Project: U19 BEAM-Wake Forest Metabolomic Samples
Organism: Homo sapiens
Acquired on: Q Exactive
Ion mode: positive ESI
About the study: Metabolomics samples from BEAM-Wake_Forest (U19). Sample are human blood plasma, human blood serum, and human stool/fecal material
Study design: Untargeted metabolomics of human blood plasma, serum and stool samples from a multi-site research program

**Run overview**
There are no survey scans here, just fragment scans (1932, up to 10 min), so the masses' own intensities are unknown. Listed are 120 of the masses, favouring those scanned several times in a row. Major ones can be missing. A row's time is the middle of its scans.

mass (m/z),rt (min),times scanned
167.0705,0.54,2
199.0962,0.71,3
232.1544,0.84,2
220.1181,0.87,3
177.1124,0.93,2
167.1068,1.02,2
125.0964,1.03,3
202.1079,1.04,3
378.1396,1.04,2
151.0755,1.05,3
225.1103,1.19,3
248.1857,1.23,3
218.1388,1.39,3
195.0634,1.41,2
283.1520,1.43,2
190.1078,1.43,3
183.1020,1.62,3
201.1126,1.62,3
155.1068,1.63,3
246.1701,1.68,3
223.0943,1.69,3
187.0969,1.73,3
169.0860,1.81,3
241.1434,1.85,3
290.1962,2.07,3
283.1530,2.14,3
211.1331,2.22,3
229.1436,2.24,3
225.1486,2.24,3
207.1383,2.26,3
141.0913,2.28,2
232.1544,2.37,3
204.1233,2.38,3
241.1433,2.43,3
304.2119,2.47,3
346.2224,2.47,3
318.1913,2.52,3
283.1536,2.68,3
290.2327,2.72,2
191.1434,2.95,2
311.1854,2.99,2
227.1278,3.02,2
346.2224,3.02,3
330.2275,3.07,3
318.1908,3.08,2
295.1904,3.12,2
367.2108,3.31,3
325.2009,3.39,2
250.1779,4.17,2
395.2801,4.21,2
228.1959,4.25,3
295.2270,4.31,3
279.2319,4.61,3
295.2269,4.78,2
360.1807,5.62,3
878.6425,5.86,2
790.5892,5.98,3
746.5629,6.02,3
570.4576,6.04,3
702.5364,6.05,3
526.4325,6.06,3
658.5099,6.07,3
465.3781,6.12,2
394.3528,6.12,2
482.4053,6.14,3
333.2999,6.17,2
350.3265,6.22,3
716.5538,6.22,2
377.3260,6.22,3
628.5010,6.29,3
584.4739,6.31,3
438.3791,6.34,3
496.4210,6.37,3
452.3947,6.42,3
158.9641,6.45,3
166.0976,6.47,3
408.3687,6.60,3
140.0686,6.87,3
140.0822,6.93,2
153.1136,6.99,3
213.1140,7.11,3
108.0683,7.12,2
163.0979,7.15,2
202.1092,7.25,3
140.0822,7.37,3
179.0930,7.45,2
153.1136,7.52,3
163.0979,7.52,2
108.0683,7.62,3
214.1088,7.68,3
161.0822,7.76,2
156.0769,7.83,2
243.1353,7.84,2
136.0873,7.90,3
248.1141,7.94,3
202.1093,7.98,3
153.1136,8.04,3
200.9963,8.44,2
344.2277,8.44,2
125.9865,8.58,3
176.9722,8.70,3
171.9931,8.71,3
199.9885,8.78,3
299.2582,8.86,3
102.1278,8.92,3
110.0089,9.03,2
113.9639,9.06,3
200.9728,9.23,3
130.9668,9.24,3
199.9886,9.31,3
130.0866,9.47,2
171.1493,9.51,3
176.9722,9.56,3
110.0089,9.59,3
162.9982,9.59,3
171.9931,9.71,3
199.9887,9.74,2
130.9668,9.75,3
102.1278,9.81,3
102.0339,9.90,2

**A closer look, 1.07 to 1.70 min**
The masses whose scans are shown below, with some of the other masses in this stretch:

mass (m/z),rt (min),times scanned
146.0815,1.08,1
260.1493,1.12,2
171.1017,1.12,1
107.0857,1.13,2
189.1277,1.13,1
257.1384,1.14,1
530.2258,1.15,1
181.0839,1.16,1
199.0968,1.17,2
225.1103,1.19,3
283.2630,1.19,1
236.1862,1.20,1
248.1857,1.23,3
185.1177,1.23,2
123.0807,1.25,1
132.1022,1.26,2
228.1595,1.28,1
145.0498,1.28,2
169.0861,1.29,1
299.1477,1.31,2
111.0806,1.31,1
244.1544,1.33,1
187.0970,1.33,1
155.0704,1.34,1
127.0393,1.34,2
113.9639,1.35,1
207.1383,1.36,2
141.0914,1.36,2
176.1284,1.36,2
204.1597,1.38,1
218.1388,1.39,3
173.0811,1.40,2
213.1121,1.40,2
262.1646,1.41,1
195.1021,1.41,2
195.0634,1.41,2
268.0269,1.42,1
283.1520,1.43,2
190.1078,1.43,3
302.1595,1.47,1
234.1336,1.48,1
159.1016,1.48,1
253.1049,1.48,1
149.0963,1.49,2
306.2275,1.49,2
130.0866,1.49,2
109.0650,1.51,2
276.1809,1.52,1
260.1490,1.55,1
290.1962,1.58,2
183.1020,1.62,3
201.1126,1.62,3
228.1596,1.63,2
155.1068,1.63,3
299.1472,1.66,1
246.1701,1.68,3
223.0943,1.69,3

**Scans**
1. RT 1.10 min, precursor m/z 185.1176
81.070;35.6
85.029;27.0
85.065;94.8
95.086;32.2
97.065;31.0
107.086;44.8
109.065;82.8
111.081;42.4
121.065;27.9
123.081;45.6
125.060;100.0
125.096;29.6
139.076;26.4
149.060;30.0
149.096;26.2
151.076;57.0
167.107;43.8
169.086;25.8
Ion formula C10H17O3+; adduct and structure open. (p = 0.94)

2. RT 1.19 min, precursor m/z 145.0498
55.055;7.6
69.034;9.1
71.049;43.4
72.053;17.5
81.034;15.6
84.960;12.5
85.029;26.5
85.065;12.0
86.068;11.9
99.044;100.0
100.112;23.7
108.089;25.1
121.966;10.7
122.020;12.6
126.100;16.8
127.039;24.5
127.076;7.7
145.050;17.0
Ion formula C6H9O4+; adduct and structure open. (p = 1.00)

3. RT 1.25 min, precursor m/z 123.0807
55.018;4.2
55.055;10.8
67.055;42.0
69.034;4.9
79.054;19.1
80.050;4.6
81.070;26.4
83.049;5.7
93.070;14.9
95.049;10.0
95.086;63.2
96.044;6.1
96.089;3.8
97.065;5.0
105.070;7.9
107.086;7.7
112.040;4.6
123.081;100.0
Ion formula C8H11O+; adduct and structure open. (p = 1.00)

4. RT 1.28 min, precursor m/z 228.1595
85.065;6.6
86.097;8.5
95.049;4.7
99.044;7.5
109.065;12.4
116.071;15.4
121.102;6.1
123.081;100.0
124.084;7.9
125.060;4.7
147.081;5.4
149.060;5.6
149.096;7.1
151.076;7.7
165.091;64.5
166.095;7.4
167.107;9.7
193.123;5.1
C12H22NO3+; most likely C12H18O3 as [M+NH4]+. No structure assigned. (p = 0.79).
Ranked candidates for C12H18O3 [M+NH4]+:
- Jasmonic acid, CCC=CCC1C(=O)CCC1CC(=O)O, p=10%
- other, p=90%

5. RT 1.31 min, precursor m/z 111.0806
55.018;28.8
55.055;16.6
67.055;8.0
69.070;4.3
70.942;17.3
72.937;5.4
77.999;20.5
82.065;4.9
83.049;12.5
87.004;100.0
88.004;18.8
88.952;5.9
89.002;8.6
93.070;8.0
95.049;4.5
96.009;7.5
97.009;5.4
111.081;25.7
Ion formula probably C7H11O+. Much of the strong signal is not assigned to this ion.

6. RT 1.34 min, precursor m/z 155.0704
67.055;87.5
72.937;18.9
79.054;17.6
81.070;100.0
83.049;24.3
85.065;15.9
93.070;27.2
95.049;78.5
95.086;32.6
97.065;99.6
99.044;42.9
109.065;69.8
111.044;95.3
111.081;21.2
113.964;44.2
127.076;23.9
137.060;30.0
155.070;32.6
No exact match. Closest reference: 2-(hydroxymethyl)benzoic acid, O=C(O)c1ccccc1CO ([M+H]+ 153.0546), shifted by +2.0157 (+H2). That gives C8H10O3 ([M+H]+). The link is tentative.

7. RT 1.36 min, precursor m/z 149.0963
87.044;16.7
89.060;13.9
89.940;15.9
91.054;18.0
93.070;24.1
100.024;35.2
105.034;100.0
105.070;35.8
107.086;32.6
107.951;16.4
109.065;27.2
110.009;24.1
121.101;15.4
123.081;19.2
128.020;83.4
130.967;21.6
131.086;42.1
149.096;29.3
Ion formula C10H13O+; adduct and structure open. (p = 1.00)

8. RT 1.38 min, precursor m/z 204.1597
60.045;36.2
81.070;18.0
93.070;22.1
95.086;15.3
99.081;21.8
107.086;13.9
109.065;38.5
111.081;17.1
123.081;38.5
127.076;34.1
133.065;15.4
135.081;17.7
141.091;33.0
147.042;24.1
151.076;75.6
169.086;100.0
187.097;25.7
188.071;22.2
Ion formula C10H22NO3+; adduct and structure open. This scan alone may not settle the call. Much of the strong signal is not assigned to this ion.

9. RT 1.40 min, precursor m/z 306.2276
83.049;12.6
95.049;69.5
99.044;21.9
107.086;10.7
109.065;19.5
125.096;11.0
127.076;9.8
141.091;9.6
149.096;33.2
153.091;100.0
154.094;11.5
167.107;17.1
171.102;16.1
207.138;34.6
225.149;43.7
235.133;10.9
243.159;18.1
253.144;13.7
Ion formula probably C15H32NO5+. (p = 0.69)

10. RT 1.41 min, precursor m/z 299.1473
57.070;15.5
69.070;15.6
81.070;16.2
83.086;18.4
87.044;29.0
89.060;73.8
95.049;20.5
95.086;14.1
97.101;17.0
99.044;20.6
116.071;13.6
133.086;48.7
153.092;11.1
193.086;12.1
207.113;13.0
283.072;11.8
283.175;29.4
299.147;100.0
Fragments with one fitting formula: 133.086 C6H13O3+, 99.044 C5H7O2+, 95.049 C6H7O+, 89.060 C4H9O2+, 87.044 C4H7O2+. Possible markers: 133.086 (polyethylene glycol unit), 89.060 (polyethylene glycol unit).

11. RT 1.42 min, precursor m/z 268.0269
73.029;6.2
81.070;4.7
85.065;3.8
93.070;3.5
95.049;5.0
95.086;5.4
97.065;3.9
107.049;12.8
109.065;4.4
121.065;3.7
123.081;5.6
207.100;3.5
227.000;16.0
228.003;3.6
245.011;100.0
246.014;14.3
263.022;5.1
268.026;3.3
Fragments with one fitting formula: 107.049 C7H7O+, 73.029 C3H5O2+.

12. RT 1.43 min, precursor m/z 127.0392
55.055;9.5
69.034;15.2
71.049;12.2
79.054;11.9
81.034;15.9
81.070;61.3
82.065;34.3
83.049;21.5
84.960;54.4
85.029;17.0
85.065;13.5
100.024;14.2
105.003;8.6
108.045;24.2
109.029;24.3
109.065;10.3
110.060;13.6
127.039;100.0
Ion formula probably C6H7O3+. This scan alone may not settle the call.

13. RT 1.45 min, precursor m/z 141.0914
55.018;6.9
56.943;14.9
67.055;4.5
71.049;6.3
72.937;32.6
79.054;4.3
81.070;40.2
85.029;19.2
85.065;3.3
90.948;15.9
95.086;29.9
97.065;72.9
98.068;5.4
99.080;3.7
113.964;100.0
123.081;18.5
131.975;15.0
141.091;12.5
Ion formula C8H13O2+; adduct and structure open. (p = 1.00).
Ranked candidates for C8H12O2 [M+H]+:
- ethenyl hex-2-enoate, C=COC(=O)C=CCCC, p=23%
- 6-ethenoxyhex-1-en-3-one, C=COCCCC(=O)C=C, p=7%
- CCCC=CC(=O)CC=O (in silico), p=5%
- 5-oxooct-6-enal, CC=CC(=O)CCCC=O, p=4%
- ethenyl 4-methylpent-2-enoate, C=COC(=O)C=CC(C)C, p=4%
- other, p=57%

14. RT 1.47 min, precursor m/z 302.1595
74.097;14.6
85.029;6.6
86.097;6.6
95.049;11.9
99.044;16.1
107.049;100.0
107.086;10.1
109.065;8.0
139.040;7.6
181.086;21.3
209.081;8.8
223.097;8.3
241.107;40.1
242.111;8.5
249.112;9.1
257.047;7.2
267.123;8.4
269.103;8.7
Ion formula probably C14H24NO6+. (p = 0.81)

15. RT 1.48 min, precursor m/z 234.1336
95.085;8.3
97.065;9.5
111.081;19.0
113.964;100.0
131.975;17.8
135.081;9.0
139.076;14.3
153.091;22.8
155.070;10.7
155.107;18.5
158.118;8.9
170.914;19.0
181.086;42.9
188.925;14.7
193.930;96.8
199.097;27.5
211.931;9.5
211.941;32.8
C10H20NO5+; most likely C10H16O5 as [M+NH4]+. No structure assigned. Much of the strong signal is not assigned to this ion.

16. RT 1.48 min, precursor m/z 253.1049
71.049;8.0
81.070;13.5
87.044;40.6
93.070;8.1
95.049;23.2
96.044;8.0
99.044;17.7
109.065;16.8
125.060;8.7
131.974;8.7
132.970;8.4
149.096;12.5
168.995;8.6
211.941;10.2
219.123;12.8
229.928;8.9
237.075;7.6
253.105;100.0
Ion formula C11H18NaO5+; adduct and structure open. This ion alone may not settle the call. (p = 0.93)

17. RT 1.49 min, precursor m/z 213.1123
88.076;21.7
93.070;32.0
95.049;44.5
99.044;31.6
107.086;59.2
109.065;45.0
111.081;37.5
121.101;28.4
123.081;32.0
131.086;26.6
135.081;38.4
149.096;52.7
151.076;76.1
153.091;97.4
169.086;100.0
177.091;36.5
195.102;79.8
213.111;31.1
Ion formula C11H17O4+; adduct and structure open. This scan alone may not settle the call. (p = 0.98)

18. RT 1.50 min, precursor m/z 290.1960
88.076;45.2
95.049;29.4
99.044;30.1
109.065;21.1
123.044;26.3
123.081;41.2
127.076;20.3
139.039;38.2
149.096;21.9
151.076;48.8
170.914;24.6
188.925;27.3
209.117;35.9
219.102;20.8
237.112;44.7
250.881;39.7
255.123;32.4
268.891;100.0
Ion formula probably C14H28NO5+. This scan alone may not settle the call. (p = 0.79)

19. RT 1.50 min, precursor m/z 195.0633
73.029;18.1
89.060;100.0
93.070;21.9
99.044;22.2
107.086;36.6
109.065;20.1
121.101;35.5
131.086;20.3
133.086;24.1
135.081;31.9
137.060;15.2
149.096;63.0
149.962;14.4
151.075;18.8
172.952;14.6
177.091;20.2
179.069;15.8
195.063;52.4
Ion formula C8H12NaO4+; adduct and structure open. This ion alone may not settle the call.

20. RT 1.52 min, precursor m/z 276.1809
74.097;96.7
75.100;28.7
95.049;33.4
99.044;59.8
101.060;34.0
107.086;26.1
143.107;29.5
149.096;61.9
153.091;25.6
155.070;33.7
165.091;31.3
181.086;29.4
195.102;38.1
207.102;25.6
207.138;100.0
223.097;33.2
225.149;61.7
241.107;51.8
Ion formula probably C13H26NO5+. This scan alone may not settle the call. (p = 0.78)

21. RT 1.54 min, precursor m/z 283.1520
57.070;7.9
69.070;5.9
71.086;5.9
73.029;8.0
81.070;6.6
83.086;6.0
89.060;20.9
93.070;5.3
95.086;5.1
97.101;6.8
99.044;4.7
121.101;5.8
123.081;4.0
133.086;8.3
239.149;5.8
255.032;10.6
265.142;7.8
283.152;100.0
Ion formula probably C13H24NaO5+. The call may need more than this one scan. (p = 0.57)

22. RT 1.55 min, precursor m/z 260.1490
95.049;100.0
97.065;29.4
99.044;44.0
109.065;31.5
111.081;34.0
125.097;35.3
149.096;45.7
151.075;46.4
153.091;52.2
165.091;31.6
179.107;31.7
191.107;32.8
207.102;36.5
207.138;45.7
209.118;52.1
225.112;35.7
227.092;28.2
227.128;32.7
Ion formula probably C12H22NO5+. (p = 0.77)

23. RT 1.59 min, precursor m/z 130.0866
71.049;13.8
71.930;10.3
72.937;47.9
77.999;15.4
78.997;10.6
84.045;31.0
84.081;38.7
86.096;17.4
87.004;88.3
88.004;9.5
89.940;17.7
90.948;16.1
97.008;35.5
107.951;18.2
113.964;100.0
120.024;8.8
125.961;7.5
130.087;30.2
C6H12NO2+; most likely C6H11NO2 as [M+H]+. No structure assigned. Much of the strong signal is not assigned to this ion.

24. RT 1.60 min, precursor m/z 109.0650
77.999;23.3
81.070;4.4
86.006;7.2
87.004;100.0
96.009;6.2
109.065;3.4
Ion formula C7H9O+; adduct and structure open. Possibly formed in the source. Much of the strong signal is not assigned to this ion.

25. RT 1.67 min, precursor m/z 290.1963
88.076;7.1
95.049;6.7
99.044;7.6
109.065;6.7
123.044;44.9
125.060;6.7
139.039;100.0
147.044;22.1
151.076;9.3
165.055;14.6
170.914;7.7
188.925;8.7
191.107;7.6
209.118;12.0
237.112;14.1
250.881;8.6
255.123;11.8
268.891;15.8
Ion formula probably C14H28NO5+. This scan alone may not settle the call. (p = 0.79)

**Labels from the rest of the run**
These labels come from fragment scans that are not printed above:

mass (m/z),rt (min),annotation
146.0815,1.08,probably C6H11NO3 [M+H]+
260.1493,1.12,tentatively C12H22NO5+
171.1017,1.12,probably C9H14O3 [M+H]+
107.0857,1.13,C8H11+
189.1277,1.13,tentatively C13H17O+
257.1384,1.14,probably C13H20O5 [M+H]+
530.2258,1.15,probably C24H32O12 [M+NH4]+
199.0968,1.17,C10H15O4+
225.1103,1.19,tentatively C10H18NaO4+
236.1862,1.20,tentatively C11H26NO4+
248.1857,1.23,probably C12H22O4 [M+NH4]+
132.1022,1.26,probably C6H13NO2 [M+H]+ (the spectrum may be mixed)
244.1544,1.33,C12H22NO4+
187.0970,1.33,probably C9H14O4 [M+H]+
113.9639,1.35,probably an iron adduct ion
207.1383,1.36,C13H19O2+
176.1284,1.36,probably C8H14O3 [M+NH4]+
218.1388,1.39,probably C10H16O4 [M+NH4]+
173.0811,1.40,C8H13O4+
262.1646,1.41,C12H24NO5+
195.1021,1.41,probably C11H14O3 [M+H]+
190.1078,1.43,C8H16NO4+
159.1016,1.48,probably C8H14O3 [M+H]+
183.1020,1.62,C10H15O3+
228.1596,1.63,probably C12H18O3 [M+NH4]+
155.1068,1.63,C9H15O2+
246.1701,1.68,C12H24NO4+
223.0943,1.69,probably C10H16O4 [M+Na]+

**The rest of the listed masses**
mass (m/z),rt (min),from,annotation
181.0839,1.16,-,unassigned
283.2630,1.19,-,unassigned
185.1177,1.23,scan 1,C10H17O3+
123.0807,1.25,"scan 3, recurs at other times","C8H11O+ (perhaps background, or a peak's tail)"
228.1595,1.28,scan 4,probably C12H18O3 [M+NH4]+
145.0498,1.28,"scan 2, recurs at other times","C6H9O4+ (perhaps background, or a peak's tail)"
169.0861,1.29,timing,probably [M+H-H2O]+ of the molecule that gives 187.0970 (C9H14O4)
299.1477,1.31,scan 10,unassigned
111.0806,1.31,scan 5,tentatively C7H11O+ (the spectrum may be mixed)
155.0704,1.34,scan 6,probably C8H10O3 [M+H]+
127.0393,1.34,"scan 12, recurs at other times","tentatively C6H7O3+ (perhaps background, or a peak's tail)"
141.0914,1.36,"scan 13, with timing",probably [M+H-H2O]+ of the molecule that gives 176.1284 (C8H14O3)
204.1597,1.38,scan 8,probably C10H22NO3+ (the spectrum may be mixed)
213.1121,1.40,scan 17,probably C11H17O4+
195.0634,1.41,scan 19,probably C8H12NaO4+
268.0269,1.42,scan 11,unassigned
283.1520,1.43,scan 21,tentatively C13H24NaO5+
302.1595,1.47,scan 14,tentatively C14H24NO6+
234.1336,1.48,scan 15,probably C10H16O5 [M+NH4]+ (the spectrum may be mixed)
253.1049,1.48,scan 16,probably C11H18NaO5+
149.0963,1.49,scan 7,C10H13O+
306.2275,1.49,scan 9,tentatively C15H32NO5+
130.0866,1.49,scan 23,probably C6H11NO2 [M+H]+ (the spectrum may be mixed)
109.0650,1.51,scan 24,probably C7H9O+ (the spectrum may be mixed)
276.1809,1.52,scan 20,tentatively C13H26NO5+
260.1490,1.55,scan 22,tentatively C12H22NO5+
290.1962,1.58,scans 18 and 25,tentatively C14H28NO5+
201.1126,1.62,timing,probably [M+H]+ of the molecule that gives 223.0943 (C10H16O4)
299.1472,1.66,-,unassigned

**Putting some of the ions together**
- At 1.33 min, 2 masses probably come from one molecule, C9H14O4: 187.0970 [M+H]+ and 169.0861 [M+H-H2O]+.
- At 1.36 min, 2 masses probably come from one molecule, C8H14O3: 176.1284 [M+NH4]+ and 141.0914 [M+H-H2O]+.
- At 1.69 min, 2 masses probably come from one molecule, C10H16O4: 223.0943 [M+Na]+ and 201.1126 [M+H]+.